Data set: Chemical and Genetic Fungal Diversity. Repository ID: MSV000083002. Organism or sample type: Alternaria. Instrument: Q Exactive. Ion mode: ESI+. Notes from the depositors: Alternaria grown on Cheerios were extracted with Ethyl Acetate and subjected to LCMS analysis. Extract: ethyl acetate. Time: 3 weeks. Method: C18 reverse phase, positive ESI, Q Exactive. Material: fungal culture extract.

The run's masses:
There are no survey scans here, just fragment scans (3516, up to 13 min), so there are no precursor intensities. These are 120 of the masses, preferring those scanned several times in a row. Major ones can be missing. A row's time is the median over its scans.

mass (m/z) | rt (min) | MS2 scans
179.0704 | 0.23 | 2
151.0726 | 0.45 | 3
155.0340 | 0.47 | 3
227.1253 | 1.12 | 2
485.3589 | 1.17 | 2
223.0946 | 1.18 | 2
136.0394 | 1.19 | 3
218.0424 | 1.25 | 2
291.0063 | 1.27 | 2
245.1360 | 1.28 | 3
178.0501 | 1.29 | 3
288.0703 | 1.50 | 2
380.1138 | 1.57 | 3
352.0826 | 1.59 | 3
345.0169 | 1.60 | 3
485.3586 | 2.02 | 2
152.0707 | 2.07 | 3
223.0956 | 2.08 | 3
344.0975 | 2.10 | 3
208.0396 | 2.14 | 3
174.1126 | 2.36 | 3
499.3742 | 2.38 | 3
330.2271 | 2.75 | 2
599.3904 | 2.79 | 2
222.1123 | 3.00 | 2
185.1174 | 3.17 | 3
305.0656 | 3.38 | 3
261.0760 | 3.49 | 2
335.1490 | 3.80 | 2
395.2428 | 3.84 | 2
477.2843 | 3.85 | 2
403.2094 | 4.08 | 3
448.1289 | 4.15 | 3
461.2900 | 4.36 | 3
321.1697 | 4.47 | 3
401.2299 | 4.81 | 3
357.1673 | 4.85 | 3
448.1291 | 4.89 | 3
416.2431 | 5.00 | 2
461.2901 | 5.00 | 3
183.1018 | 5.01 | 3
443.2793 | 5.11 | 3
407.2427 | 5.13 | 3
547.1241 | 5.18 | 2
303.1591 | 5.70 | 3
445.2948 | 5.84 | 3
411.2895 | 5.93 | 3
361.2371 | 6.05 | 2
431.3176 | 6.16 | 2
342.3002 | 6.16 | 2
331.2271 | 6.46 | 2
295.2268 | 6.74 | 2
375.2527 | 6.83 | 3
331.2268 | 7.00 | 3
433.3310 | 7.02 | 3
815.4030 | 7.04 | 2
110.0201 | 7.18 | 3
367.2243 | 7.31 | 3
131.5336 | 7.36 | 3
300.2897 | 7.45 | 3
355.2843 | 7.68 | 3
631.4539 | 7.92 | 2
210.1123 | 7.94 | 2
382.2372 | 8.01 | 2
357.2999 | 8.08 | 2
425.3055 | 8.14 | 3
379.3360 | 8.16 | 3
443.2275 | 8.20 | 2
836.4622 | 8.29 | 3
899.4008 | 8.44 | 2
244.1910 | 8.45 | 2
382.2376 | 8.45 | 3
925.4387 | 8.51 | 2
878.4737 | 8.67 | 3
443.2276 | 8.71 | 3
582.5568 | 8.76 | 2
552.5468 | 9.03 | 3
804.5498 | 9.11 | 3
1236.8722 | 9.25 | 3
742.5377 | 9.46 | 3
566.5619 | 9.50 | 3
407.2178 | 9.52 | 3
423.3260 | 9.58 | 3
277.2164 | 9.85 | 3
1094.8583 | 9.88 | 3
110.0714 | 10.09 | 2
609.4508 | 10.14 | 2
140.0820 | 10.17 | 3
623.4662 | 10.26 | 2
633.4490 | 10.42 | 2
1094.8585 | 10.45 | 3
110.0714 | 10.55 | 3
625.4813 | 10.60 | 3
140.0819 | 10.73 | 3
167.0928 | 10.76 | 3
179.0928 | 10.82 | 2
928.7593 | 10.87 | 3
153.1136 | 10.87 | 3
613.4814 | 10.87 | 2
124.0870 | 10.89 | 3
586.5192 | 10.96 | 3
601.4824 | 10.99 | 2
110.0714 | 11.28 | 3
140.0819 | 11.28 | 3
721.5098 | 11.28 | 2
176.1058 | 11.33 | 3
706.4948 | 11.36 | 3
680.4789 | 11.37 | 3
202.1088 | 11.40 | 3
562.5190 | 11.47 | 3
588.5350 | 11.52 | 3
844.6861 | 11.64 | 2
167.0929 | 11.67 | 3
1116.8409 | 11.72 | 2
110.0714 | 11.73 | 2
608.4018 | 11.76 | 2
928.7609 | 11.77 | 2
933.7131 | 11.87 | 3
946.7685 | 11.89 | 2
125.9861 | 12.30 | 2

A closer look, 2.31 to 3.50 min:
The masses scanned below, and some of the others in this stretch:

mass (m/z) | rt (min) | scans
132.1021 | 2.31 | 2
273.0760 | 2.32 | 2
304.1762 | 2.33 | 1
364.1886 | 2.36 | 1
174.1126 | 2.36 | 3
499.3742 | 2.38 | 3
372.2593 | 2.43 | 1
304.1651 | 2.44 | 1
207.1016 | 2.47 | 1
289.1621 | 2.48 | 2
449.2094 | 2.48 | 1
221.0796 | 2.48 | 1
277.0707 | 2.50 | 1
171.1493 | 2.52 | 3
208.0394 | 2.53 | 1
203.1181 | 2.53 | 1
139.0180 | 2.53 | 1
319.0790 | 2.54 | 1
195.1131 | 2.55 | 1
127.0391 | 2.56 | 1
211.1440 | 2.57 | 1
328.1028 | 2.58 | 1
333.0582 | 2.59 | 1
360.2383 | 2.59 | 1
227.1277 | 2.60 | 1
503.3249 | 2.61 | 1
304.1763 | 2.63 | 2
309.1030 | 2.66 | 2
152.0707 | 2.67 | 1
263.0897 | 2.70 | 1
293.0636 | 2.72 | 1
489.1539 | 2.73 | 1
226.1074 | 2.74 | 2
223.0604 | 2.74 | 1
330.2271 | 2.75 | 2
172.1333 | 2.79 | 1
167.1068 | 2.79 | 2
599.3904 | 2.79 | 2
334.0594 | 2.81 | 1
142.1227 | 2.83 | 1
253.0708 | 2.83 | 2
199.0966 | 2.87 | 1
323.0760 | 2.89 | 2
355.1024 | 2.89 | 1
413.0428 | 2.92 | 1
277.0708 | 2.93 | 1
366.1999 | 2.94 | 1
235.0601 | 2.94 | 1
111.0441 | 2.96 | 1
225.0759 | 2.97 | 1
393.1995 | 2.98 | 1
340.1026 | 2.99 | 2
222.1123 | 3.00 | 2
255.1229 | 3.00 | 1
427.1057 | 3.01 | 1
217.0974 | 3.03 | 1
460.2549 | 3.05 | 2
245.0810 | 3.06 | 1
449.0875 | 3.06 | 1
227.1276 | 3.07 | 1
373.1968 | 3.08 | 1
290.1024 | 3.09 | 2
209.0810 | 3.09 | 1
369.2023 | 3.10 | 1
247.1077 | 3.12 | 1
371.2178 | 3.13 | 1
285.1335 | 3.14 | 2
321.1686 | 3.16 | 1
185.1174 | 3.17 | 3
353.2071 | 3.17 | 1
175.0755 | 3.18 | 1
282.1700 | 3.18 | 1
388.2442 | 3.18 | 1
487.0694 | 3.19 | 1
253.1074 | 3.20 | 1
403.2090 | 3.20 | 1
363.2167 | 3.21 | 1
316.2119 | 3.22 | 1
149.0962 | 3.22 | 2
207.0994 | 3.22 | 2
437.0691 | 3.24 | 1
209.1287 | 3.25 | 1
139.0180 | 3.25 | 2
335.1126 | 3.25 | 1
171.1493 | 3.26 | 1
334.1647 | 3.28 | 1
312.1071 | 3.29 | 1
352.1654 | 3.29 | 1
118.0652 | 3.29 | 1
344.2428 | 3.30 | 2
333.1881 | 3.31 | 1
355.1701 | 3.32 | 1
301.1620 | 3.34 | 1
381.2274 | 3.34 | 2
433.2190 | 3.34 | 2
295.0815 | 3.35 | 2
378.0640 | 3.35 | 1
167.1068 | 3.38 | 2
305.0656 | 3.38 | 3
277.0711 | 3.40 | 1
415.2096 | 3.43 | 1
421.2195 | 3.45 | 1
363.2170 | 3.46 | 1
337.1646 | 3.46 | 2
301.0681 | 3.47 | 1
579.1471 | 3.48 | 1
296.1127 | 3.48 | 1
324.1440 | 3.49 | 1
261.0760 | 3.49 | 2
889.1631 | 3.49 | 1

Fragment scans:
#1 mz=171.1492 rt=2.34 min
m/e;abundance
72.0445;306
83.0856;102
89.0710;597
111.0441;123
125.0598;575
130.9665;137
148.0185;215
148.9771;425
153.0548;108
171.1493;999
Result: C9H19N2O+; most likely C9H18N2O as [M+H]+. No structure assigned.

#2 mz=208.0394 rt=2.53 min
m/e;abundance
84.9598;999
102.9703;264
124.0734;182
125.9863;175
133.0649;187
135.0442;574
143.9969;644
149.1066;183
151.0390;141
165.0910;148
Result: Reads as calcium adduct ion (CaC7H10N3O2+).

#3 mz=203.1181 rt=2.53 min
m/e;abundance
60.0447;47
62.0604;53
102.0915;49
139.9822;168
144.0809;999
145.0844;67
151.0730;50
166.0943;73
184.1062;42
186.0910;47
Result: Likely N-Acetyltryptamine, CC(=O)NCCc1c[nH]c2ccccc12 (C12H14N2O, [M+H]+). A better scan would help confirm this.
Chance of each structure for C12H14N2O [M+H]+:
- N-Acetyltryptamine, CC(=O)NCCc1c[nH]c2ccccc12: 86%
- something else: 14%
Assigned peaks:
- 186.0910 = C12H12NO+
- 144.0809 = C10H10N+ from *CCc1c[nH]c2ccccc12
- 62.0604 = C2H8NO+
- 60.0447 = C2H6NO+

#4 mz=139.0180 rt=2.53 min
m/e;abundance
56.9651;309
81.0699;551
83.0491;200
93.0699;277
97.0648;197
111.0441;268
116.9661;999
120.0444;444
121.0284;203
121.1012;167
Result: No confident formula. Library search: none.

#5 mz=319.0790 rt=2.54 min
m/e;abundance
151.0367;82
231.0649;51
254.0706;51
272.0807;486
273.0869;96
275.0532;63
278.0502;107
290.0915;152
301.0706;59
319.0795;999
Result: C14H16NaO7+; most likely C14H16O7 as [M+Na]+. No structure assigned.

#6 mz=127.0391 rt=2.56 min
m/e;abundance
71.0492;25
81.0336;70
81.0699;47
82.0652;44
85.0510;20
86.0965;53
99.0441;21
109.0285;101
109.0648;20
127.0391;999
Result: Losses from the precursor: H2O to 109.0285, CO to 99.0441, CH2O2 to 81.0336. By mass alone: 109.0285 C6H5O2+, 99.0441 C5H7O2+, 81.0336 C5H5O+, 71.0492 C4H7O+. No confident formula. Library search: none.

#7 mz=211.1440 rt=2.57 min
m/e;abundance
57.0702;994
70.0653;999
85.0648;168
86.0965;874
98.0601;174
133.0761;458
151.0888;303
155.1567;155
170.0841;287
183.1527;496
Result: By mass alone: 98.0601 C5H8NO+, 86.0965 C5H12N+, 85.0648 C5H9O+, 70.0653 C4H8N+, 57.0702 C4H9+. Often a marker: 86.0965 (leucine or isoleucine immonium), 70.0653 (proline immonium); isomers are possible. Tentative formulas, best first: C11H19N2O2+, score 0.26. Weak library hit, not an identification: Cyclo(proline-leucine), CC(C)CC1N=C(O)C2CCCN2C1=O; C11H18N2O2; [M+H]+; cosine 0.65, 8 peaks.

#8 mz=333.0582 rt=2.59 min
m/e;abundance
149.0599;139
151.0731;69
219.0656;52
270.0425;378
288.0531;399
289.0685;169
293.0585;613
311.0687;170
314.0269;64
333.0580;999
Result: Tentative composition C14H14NaO8+. This ion alone may not settle the call. Some main peaks are unassigned, so the spectrum may be mixed.

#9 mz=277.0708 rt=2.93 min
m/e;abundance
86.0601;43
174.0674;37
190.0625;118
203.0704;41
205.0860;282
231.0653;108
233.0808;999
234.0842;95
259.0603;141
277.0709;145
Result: Composition C14H13O6+; not identified further.
Assigned peaks:
- 277.0709 = C14H13O6+ precursor
- 259.0603 = C14H11O5+
- 233.0808 = C13H13O4+
- 231.0653 = C13H11O4+
- 205.0860 = C12H13O3+
- 203.0704 = C12H11O3+
- 190.0625 = C11H10O3+•

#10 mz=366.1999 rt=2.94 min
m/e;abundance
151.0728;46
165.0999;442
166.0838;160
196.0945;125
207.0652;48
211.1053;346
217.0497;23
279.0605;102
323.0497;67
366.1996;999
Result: C16H29N3NaO5+; most likely C16H29N3O5 as [M+Na]+. No structure assigned. Likely class: Carboxylic acids and derivatives.
Chance of each structure for C16H29N3O5 [M+Na]+:
- CC(=O)NCCCCC(NC(=O)C(CC(C)C)NC(C)=O)C(=O)O (in silico): 11%
- CCC(C)C(NC(C)=O)C(=O)NC(CCCCNC(C)=O)C(=O)O (in silico): 5%
- something else: 84%
Assigned peaks:
- 366.1996 = C16H29N3NaO5+ precursor
- 211.1053 = C8H16N2NaO3+
- 196.0945 = C8H15NNaO3+
- 166.0838 = C7H13NNaO2+
- 165.0999 = C7H14N2NaO+
- 151.0728 = C7H12NaO2+

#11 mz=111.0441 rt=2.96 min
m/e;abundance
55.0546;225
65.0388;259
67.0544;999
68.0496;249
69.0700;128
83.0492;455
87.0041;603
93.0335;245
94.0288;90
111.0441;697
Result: Composition C6H7O2+; not identified further.
Assigned peaks:
- 111.0441 = C6H7O2+ precursor
- 93.0335 = C6H5O+
- 83.0492 = C5H7O+
- 67.0544 = C5H7+
- 65.0388 = C5H5+
- 55.0546 = C4H7+

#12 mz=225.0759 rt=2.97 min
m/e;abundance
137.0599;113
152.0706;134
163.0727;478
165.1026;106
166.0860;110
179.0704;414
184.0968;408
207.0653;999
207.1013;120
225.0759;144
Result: C11H13O5+; most likely C11H12O5 as [M+H]+. No structure assigned.
Assigned peaks:
- 225.0759 = C11H13O5+ precursor
- 207.0653 = C11H11O4+
- 179.0704 = C10H11O3+
- 137.0599 = C8H9O2+

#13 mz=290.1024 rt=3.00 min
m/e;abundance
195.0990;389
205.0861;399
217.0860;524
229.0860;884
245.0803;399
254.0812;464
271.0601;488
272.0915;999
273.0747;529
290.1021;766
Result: Composition C15H16NO5+; not identified further.
Assigned peaks:
- 290.1021 = C15H16NO5+ precursor
- 272.0915 = C15H14NO4+
- 254.0812 = C15H12NO3+
- 245.0803 = C14H13O4+
- 229.0860 = C14H13O3+
- 217.0860 = C13H13O3+
- 205.0861 = C12H13O3+

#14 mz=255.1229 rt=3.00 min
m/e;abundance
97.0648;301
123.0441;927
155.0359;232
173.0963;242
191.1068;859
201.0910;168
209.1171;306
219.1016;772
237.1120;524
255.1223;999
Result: C13H19O5+; most likely C13H18O5 as [M+H]+. No structure assigned.
Assigned peaks:
- 255.1223 = C13H19O5+ precursor
- 237.1120 = C13H17O4+
- 219.1016 = C13H15O3+
- 209.1171 = C12H17O3+
- 201.0910 = C13H13O2+
- 191.1068 = C12H15O2+
- 173.0963 = C12H13O+
- 123.0441 = C7H7O2+
- 97.0648 = C6H9O+

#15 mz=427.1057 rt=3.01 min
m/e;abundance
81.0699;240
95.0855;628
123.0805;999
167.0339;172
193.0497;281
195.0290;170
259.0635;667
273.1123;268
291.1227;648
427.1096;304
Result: C19H23O9S+; most likely C19H22O9S as [M+H]+. No structure assigned. Likely class: Macrolides and analogues.
Chance of each structure for C19H22O9S [M+H]+:
- CC1CCCC(S(=O)CC(=O)C(=O)O)CC(=O)c2c(O)cc(O)cc2CC(=O)O1 (in silico): 7%
- Cyclosulfoxicurvularin, CC1CCCC2C(C(=O)c3c(O)cc(O)cc3CC(=O)O1)C(O)(C(=O)O)C[S+]2[O-]: 5%
- something else: 88%
Assigned peaks:
- 427.1096 = C19H23O9S+ precursor
- 291.1227 = C16H19O5+
- 273.1123 = C16H17O4+
- 259.0635 = C11H15O5S+
- 195.0290 = C9H7O5+
- 193.0497 = C10H9O4+
- 167.0339 = C8H7O4+
- 123.0805 = C8H11O+
- 95.0855 = C7H11+
- 81.0699 = C6H9+

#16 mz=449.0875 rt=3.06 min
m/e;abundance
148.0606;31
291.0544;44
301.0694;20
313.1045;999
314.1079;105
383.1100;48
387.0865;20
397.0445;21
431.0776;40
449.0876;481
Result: Appears at about the same time as scan 15, and together they fit one molecule, C19H22O9S, as [M+H]+ there and [M+Na]+ here. [M+Na]+ of C19H22O9S; best candidate, uncertain: Cyclosulfoxicurvularin, CC1CCCC2C(C(=O)c3c(O)cc(O)cc3CC(=O)O1)C(O)(C(=O)O)C[S+]2[O-].
Chance of each structure for C19H22O9S [M+Na]+:
- Cyclosulfoxicurvularin, CC1CCCC2C(C(=O)c3c(O)cc(O)cc3CC(=O)O1)C(O)(C(=O)O)C[S+]2[O-]: 67%
- CC1CCCC(S(=O)CC(=O)C(=O)O)CC(=O)c2c(O)cc(O)cc2CC(=O)O1 (in silico): 3%
- something else: 30%
Assigned peaks:
- 449.0876 = C19H22NaO9S+ precursor
- 383.1100 = C19H20NaO7+
- 313.1045 = C16H18NaO5+
- 291.0544 = C11H15O7S+

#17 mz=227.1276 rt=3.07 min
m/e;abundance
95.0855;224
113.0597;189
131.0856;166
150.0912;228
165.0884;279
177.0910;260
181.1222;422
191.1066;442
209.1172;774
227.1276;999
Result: C12H19O4+; most likely C12H18O4 as [M+H]+. No structure assigned.
Assigned peaks:
- 227.1276 = C12H19O4+ precursor
- 209.1172 = C12H17O3+
- 191.1066 = C12H15O2+
- 181.1222 = C11H17O2+
- 177.0910 = C11H13O2+
- 131.0856 = C10H11+
- 113.0597 = C6H9O2+
- 95.0855 = C7H11+

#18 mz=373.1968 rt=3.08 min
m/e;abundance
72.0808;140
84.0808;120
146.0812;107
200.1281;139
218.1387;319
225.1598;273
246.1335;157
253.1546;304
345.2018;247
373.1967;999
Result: C17H29N2O7+; most likely C17H28N2O7 as [M+H]+. No structure assigned.
Assigned peaks:
- 373.1967 = C17H29N2O7+ precursor
- 345.2018 = C16H29N2O6+
- 253.1546 = C13H21N2O3+
- 246.1335 = C11H20NO5+
- 225.1598 = C12H21N2O2+
- 218.1387 = C10H20NO4+
- 200.1281 = C10H18NO3+
- 146.0812 = C6H12NO3+
- 84.0808 = C5H10N+
- 72.0808 = C4H10N+

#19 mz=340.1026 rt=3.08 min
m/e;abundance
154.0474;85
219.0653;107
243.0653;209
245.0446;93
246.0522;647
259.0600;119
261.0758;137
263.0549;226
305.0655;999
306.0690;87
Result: Composition C15H18NO8+; not identified further.
Assigned peaks:
- 305.0655 = C15H13O7+
- 263.0549 = C13H11O6+
- 261.0758 = C14H13O5+
- 259.0600 = C14H11O5+
- 246.0522 = C13H10O5+•
- 245.0446 = C13H9O5+
- 243.0653 = C14H11O4+
- 219.0653 = C12H11O4+

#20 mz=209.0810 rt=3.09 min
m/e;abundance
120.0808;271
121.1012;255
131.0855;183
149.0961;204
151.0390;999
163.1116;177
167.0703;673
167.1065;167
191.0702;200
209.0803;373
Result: Formula only (level 4): ion C11H13O4+; adduct uncertain.
Assigned peaks:
- 209.0803 = C11H13O4+ precursor
- 191.0702 = C11H11O3+
- 167.0703 = C9H11O3+
- 151.0390 = C8H7O3+
- 131.0855 = C10H11+
- 121.1012 = C9H13+

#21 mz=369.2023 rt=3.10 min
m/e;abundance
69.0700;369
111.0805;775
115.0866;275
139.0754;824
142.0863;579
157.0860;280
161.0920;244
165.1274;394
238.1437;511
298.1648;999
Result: Composition C18H29N2O6+; not identified further.
Assigned peaks:
- 298.1648 = C15H24NO5+
- 238.1437 = C13H20NO3+
- 165.1274 = C11H17O+
- 161.0920 = C6H13N2O3+
- 157.0860 = C8H13O3+
- 142.0863 = C7H12NO2+
- 139.0754 = C8H11O2+
- 115.0866 = C5H11N2O+
- 111.0805 = C7H11O+
- 69.0700 = C5H9+

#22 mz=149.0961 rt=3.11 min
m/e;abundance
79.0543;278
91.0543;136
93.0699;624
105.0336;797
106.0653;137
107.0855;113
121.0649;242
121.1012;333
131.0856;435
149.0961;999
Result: Composition C10H13O+; not identified further.
Assigned peaks:
- 149.0961 = C10H13O+ precursor
- 131.0856 = C10H11+
- 121.1012 = C9H13+
- 121.0649 = C8H9O+
- 107.0855 = C8H11+
- 105.0336 = C7H5O+
- 93.0699 = C7H9+
- 91.0543 = C7H7+
- 79.0543 = C6H7+

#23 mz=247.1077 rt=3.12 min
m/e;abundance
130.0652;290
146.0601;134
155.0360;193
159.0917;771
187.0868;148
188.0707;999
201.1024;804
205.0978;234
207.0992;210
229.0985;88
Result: Level 2: N-Acetyltryptophan | C13H14N2O3 | [M+H]+ | CC(O)=NC(Cc1c[nH]c2ccccc12)C(=O)O No standard was run, so an isomer is possible. Class: Organic acids and derivatives / Carboxylic acids and derivatives.
Assigned peaks:
- 205.0978 = C11H13N2O2+
- 201.1024 = C12H13N2O+
- 188.0707 = C11H10NO2+ from *C(Cc1c[nH]c2ccccc12)C(=O)O
- 187.0868 = C11H11N2O+
- 159.0917 = C10H11N2+ tryptophan immonium
- 146.0601 = C9H8NO+
- 130.0652 = C9H8N+ indolylmethyl (quinolinium)

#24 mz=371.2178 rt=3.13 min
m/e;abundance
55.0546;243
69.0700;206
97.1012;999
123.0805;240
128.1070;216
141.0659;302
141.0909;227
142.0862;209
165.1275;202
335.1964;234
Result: Tentative composition C18H31N2O6+. This ion alone may not settle the call.
Assigned peaks:
- 335.1964 = C18H27N2O4+
- 165.1275 = C11H17O+
- 142.0862 = C7H12NO2+
- 141.0909 = C8H13O2+
- 141.0659 = C6H9N2O2+
- 128.1070 = C7H14NO+
- 123.0805 = C8H11O+
- 97.1012 = C7H13+
- 69.0700 = C5H9+
- 55.0546 = C4H7+

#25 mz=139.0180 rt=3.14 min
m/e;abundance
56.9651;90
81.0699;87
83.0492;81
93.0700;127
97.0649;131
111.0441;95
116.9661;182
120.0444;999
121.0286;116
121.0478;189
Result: No confident formula. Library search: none.

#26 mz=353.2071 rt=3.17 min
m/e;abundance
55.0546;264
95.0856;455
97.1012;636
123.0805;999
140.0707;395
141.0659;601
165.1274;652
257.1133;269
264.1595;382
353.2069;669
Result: Composition C18H29N2O5+; not identified further.
Assigned peaks:
- 353.2069 = C18H29N2O5+ precursor
- 264.1595 = C15H22NO3+
- 257.1133 = C11H17N2O5+
- 165.1274 = C11H17O+
- 141.0659 = C6H9N2O2+
- 140.0707 = C7H10NO2+
- 123.0805 = C8H11O+
- 97.1012 = C7H13+
- 95.0856 = C7H11+
- 55.0546 = C4H7+

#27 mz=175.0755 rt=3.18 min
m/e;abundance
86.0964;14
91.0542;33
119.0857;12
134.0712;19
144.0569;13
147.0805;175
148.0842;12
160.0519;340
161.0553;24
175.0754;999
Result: Composition C11H11O2+; not identified further.
Chance of each structure for C11H10O2 [M+H]+:
- 4-Methoxy-1-naphthol, COc1ccc(O)c2ccccc12: 37%
- 8-Methoxynaphthalene-1-ol, COc1cccc2cccc(O)c12: 6%
- 5-methoxynaphthalen-1-ol, COc1cccc2c(O)cccc12: 6%
- something else: 51%
Assigned peaks:
- 175.0754 = C11H11O2+ precursor
- 160.0519 = C10H8O2+•
- 147.0805 = C10H11O+
- 91.0542 = C7H7+

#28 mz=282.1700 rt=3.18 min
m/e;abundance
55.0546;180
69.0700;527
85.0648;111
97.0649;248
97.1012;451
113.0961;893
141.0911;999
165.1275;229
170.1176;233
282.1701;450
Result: Composition C15H24NO4+; not identified further.
Assigned peaks:
- 282.1701 = C15H24NO4+ precursor
- 170.1176 = C9H16NO2+
- 165.1275 = C11H17O+
- 141.0911 = C8H13O2+
- 113.0961 = C7H13O+
- 97.1012 = C7H13+
- 97.0649 = C6H9O+
- 85.0648 = C5H9O+
- 69.0700 = C5H9+
- 55.0546 = C4H7+

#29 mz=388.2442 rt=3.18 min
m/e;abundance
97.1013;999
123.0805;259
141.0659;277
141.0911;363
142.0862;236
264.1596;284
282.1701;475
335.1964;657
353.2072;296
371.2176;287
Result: C18H34N3O6+; most likely C18H30N2O6 as [M+NH4]+. No structure assigned.
Assigned peaks:
- 371.2176 = C18H31N2O6+
- 353.2072 = C18H29N2O5+
- 335.1964 = C18H27N2O4+
- 282.1701 = C15H24NO4+
- 264.1596 = C15H22NO3+
- 142.0862 = C7H12NO2+
- 141.0911 = C8H13O2+
- 141.0659 = C6H9N2O2+
- 123.0805 = C8H11O+
- 97.1013 = C7H13+

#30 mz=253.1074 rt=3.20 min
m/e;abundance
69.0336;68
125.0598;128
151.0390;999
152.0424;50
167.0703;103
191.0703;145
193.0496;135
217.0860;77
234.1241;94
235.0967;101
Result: C13H17O5+; most likely C13H16O5 as [M+H]+. No structure assigned. Likely class: Organooxygen compounds.
Assigned peaks:
- 235.0967 = C13H15O4+
- 217.0860 = C13H13O3+
- 193.0496 = C10H9O4+
- 191.0703 = C11H11O3+
- 167.0703 = C9H11O3+
- 151.0390 = C8H7O3+
- 125.0598 = C7H9O2+
- 69.0336 = C4H5O+

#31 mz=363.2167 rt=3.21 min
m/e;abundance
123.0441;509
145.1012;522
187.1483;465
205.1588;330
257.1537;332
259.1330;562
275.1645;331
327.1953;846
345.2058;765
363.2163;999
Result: Composition C21H31O5+; not identified further.
Assigned peaks:
- 363.2163 = C21H31O5+ precursor
- 345.2058 = C21H29O4+
- 327.1953 = C21H27O3+
- 275.1645 = C17H23O3+
- 259.1330 = C16H19O3+
- 257.1537 = C17H21O2+
- 205.1588 = C14H21O+
- 187.1483 = C14H19+
- 145.1012 = C11H13+
- 123.0441 = C7H7O2+

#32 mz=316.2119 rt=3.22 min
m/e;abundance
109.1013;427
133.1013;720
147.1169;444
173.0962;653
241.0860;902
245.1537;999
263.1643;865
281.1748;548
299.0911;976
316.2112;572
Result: Composition C16H30NO5+; not identified further.
Assigned peaks:
- 316.2112 = C16H30NO5+ precursor
- 281.1748 = C16H25O4+
- 263.1643 = C16H23O3+
- 245.1537 = C16H21O2+
- 173.0962 = C12H13O+
- 147.1169 = C11H15+
- 133.1013 = C10H13+
- 109.1013 = C8H13+

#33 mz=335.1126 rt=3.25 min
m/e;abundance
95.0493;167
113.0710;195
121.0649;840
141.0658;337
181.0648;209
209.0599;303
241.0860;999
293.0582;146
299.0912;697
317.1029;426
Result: C17H19O7+; most likely C17H18O7 as [M+H]+. No structure assigned.
Assigned peaks:
- 317.1029 = C17H17O6+
- 299.0912 = C17H15O5+
- 241.0860 = C15H13O3+
- 209.0599 = C14H9O2+
- 181.0648 = C13H9O+
- 121.0649 = C8H9O+
- 95.0493 = C6H7O+

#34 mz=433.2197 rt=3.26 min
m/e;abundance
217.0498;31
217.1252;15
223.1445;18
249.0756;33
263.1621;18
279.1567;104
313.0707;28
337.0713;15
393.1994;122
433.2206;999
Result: Tentative composition C22H34NaO7+.

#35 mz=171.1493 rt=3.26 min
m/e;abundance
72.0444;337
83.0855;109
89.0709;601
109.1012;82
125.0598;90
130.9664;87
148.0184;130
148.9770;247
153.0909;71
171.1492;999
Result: [M+H]+ of C9H18N2O; a weak lead is 3-Cyclohexyl-1,1-dimethylurea, CN(C)C(=O)NC1CCCCC1 or something close to it.
Chance of each structure for C9H18N2O [M+H]+:
- 3-Cyclohexyl-1,1-dimethylurea, CN(C)C(=O)NC1CCCCC1: 47%
- something else: 53%
Assigned peaks:
- 171.1492 = C9H19N2O+ precursor
- 109.1012 = C8H13+
- 89.0709 = C3H9N2O+
- 83.0855 = C6H11+
- 72.0444 = C3H6NO+

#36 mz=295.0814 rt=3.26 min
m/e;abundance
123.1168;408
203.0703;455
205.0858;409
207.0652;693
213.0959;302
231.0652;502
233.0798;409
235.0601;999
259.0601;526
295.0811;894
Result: Composition C14H15O7+; not identified further.
Assigned peaks:
- 295.0811 = C14H15O7+ precursor
- 259.0601 = C14H11O5+
- 235.0601 = C12H11O5+
- 231.0652 = C13H11O4+
- 207.0652 = C11H11O4+
- 205.0858 = C12H13O3+
- 203.0703 = C12H11O3+

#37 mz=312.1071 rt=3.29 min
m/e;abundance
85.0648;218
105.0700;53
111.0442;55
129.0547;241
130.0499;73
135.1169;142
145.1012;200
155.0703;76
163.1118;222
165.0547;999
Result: Composition C14H18NO7+; not identified further. Likely class: Carboxylic acids and derivatives.
Assigned peaks:
- 165.0547 = C9H9O3+
- 163.1118 = C11H15O+
- 155.0703 = C8H11O3+
- 145.1012 = C11H13+
- 135.1169 = C10H15+
- 130.0499 = C5H8NO3+
- 129.0547 = C6H9O3+
- 111.0442 = C6H7O2+
- 105.0700 = C8H9+
- 85.0648 = C5H9O+

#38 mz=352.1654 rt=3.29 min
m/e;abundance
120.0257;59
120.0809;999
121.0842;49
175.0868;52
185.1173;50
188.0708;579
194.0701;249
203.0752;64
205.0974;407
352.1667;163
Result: Tentative: H-phe-trp-oh (C20H21N3O3, [M+H]+), NC(Cc1ccccc1)C(=O)NC(Cc1c[nH]c2ccccc12)C(=O)O, or a close isomer.
Assigned peaks:
- 352.1667 = C20H22N3O3+ precursor
- 205.0974 = C11H13N2O2+
- 188.0708 = C11H10NO2+
- 175.0868 = C10H11N2O+
- 120.0809 = C8H10N+

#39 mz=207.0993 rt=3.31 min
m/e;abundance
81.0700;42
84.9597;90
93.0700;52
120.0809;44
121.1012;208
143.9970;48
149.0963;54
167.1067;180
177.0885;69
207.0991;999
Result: Losses from the precursor: CH2O to 177.0885. By mass alone: 167.1067 C10H15O2+, 121.1012 C9H13+, 93.0700 C7H9+, 81.0700 C6H9+. No confident formula. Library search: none.

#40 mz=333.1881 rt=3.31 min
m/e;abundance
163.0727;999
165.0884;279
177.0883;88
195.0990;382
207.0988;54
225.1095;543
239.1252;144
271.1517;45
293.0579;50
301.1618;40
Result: C12H25N6O5+; most likely C12H24N6O5 as [M+H]+. No structure assigned.
Chance of each structure for C12H24N6O5 [M+H]+:
- COCN(COC)c1nc(NCO)nc(N(COC)COC)n1: 47%
- COCNc1nc(N(CO)COC)nc(N(COC)COC)n1: 30%
- something else: 23%
Assigned peaks:
- 271.1517 = C10H19N6O3+
- 239.1252 = C9H15N6O2+
- 177.0883 = C7H9N6+
- 165.0884 = C6H9N6+
- 163.0727 = C6H7N6+

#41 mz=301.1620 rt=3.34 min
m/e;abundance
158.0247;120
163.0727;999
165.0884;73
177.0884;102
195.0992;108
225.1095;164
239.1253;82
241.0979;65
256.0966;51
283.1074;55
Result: C11H21N6O4+; most likely C11H20N6O4 as [M+H]+. No structure assigned.
Chance of each structure:
- COCNc1nc(N(CO)COC)nc(N(CO)COC)n1 as [M+H-H2O]+: 18%
- COCNc1nc(NC(C)=O)nc(N(COC)COC)n1 as [M+H]+: 7%
- COCN(CO)c1nc(NCO)nc(N(COC)COC)n1 as [M+H-H2O]+: 6%
- COCNc1nc(N(C)COC)nc(N(C=O)COC)n1 as [M+H]+: 4%
- something else: 65%
Assigned peaks:
- 239.1253 = C9H15N6O2+
- 225.1095 = C8H13N6O2+
- 195.0992 = C7H11N6O+
- 165.0884 = C6H9N6+
- 163.0727 = C6H7N6+

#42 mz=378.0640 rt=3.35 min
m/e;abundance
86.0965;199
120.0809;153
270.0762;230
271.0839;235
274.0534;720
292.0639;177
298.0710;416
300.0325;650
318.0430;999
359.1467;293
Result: Tentative composition C17H16NO7S+.
Assigned peaks:
- 318.0430 = C15H12NO5S+
- 300.0325 = C15H10NO4S+
- 298.0710 = C16H12NO5+
- 292.0639 = C14H14NO4S+
- 274.0534 = C14H12NO3S+
- 271.0839 = C15H13NO4+•
- 270.0762 = C15H12NO4+
- 120.0809 = C8H10N+

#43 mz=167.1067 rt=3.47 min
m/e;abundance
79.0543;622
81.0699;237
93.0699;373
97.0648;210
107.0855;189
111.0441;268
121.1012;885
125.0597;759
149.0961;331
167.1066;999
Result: Composition C10H15O2+; not identified further.
Assigned peaks:
- 167.1066 = C10H15O2+ precursor
- 149.0961 = C10H13O+
- 125.0597 = C7H9O2+
- 121.1012 = C9H13+
- 111.0441 = C6H7O2+
- 107.0855 = C8H11+
- 97.0648 = C6H9O+
- 93.0699 = C7H9+
- 81.0699 = C6H9+
- 79.0543 = C6H7+

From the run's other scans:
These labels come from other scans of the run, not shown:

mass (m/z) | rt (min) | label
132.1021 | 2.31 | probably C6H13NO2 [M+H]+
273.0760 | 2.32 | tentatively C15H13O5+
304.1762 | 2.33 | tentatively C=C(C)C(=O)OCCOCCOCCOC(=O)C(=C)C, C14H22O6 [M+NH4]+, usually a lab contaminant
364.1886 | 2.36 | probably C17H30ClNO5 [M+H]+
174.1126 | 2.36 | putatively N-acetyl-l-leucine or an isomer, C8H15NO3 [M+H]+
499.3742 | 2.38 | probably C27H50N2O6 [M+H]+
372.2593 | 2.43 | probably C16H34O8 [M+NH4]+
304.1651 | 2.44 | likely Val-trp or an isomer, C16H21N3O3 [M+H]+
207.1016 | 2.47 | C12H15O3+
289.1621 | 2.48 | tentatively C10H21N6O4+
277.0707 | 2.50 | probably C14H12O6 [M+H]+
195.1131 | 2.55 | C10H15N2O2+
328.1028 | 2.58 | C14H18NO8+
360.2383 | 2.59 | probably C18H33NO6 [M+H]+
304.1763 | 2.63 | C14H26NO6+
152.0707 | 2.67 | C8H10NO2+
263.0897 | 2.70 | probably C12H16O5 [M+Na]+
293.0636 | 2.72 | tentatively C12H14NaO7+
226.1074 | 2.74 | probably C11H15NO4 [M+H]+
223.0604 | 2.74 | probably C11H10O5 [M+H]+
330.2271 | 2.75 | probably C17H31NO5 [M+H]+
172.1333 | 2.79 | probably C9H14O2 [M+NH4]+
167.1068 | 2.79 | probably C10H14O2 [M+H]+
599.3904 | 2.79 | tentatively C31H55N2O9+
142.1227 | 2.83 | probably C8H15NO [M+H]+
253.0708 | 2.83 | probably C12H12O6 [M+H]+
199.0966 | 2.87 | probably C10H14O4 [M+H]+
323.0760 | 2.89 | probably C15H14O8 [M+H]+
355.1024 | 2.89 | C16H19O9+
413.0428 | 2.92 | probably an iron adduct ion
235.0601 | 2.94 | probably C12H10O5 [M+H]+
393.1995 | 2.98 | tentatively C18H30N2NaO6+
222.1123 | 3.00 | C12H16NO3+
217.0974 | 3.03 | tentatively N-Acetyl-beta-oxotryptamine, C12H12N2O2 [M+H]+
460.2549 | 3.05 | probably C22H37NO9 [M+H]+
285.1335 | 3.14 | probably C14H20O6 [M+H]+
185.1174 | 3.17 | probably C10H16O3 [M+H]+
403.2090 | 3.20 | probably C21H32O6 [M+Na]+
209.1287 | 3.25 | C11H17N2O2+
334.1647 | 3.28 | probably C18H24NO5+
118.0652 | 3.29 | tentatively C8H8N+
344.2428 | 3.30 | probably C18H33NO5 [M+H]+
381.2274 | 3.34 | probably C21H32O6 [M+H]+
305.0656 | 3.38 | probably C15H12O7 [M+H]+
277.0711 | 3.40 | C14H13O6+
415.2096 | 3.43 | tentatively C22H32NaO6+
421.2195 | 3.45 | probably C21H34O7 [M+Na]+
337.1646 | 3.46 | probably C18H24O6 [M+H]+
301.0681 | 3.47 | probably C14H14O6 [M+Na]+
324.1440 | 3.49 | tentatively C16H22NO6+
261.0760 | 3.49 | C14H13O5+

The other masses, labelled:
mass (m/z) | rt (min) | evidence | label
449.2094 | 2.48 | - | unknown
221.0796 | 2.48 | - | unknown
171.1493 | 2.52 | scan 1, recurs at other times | probably C9H18N2O [M+H]+ (perhaps background, or a peak's tail)
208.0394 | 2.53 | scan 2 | probably a calcium adduct ion
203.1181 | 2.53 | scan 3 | likely N-Acetyltryptamine, C12H14N2O [M+H]+
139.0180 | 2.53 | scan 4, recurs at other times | unknown (perhaps background, or a peak's tail)
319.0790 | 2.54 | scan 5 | probably C14H16O7 [M+Na]+
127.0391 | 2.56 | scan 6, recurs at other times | unknown (perhaps background, or a peak's tail)
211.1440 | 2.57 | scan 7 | unknown
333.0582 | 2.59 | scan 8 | tentatively C14H14NaO8+ (the spectrum may be mixed)
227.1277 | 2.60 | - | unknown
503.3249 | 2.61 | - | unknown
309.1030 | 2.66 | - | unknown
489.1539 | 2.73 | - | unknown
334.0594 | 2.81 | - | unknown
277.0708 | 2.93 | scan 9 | C14H13O6+
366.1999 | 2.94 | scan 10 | probably C16H29N3O5 [M+Na]+
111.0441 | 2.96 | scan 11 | C6H7O2+
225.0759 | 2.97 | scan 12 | probably C11H12O5 [M+H]+
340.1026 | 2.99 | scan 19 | C15H18NO8+
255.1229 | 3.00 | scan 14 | probably C13H18O5 [M+H]+
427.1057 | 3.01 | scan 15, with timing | probably [M+H]+ of the molecule that gives 449.0875 (tentatively Cyclosulfoxicurvularin)
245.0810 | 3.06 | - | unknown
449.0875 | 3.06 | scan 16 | tentatively Cyclosulfoxicurvularin, C19H22O9S [M+Na]+
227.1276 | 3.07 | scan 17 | probably C12H18O4 [M+H]+
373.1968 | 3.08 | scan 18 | probably C17H28N2O7 [M+H]+
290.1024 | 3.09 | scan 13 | C15H16NO5+
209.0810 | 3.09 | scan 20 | C11H13O4+
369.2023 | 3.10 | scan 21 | C18H29N2O6+
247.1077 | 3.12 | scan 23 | putatively N-Acetyltryptophan, C13H14N2O3 [M+H]+
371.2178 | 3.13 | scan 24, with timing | probably [M+H]+ of the molecule that gives 388.2442 (C18H30N2O6)
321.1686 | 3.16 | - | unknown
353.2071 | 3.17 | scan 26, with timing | probably [M+H-H2O]+ of the molecule that gives 388.2442 (C18H30N2O6)
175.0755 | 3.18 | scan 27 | C11H11O2+
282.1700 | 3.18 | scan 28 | C15H24NO4+
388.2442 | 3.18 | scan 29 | probably C18H30N2O6 [M+NH4]+
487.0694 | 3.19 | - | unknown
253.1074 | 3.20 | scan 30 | probably C13H16O5 [M+H]+
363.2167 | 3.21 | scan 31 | C21H31O5+
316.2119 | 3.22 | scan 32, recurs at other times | C16H30NO5+ (perhaps background, or a peak's tail)
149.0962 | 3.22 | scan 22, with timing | probably [M+H-2H2O]+ of the molecule that gives 185.1174 (C10H16O3)
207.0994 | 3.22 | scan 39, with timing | probably [M+Na]+ of the molecule that gives 185.1174 (C10H16O3)
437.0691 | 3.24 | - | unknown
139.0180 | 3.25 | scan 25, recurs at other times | unknown (perhaps background, or a peak's tail)
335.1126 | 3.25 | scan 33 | probably C17H18O7 [M+H]+
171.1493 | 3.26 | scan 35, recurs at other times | tentatively 3-Cyclohexyl-1,1-dimethylurea or an isomer, C9H18N2O [M+H]+ (perhaps background, or a peak's tail)
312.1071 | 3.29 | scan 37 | C14H18NO7+
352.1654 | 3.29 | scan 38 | tentatively H-phe-trp-oh or an isomer, C20H21N3O3 [M+H]+
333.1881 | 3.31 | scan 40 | probably C12H24N6O5 [M+H]+
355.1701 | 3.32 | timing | probably [M+Na]+ of the molecule that gives 333.1881 (C12H24N6O5)
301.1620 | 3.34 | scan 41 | probably C11H20N6O4 [M+H]+
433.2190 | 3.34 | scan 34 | tentatively C22H34NaO7+
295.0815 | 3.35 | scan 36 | C14H15O7+
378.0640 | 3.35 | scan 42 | tentatively C17H16NO7S+
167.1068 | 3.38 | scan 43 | C10H15O2+
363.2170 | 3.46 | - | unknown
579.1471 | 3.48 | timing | probably [2M+Na]+ of the molecule that gives 301.0681 (C14H14O6)
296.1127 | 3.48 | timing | probably [M+NH4]+ of the molecule that gives 301.0681 (C14H14O6)
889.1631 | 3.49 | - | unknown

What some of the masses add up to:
- At 3.06 min, 2 masses probably come from one molecule, tentatively Cyclosulfoxicurvularin (C19H22O9S): 449.0875 [M+Na]+ and 427.1057 [M+H]+.
- At 3.17 min, 3 masses probably come from one molecule, C10H16O3: 185.1174 [M+H]+, 207.0994 [M+Na]+ and 149.0962 [M+H-2H2O]+.
- At 3.18 min, 3 masses probably come from one molecule, C18H30N2O6: 388.2442 [M+NH4]+, 371.2178 [M+H]+ and 353.2071 [M+H-H2O]+.
- At 3.31 min, 2 masses probably come from one molecule, C12H24N6O5: 333.1881 [M+H]+ and 355.1701 [M+Na]+.
- At 3.47 min, 3 masses probably come from one molecule, C14H14O6: 301.0681 [M+Na]+, 296.1127 [M+NH4]+ and 579.1471 [2M+Na]+.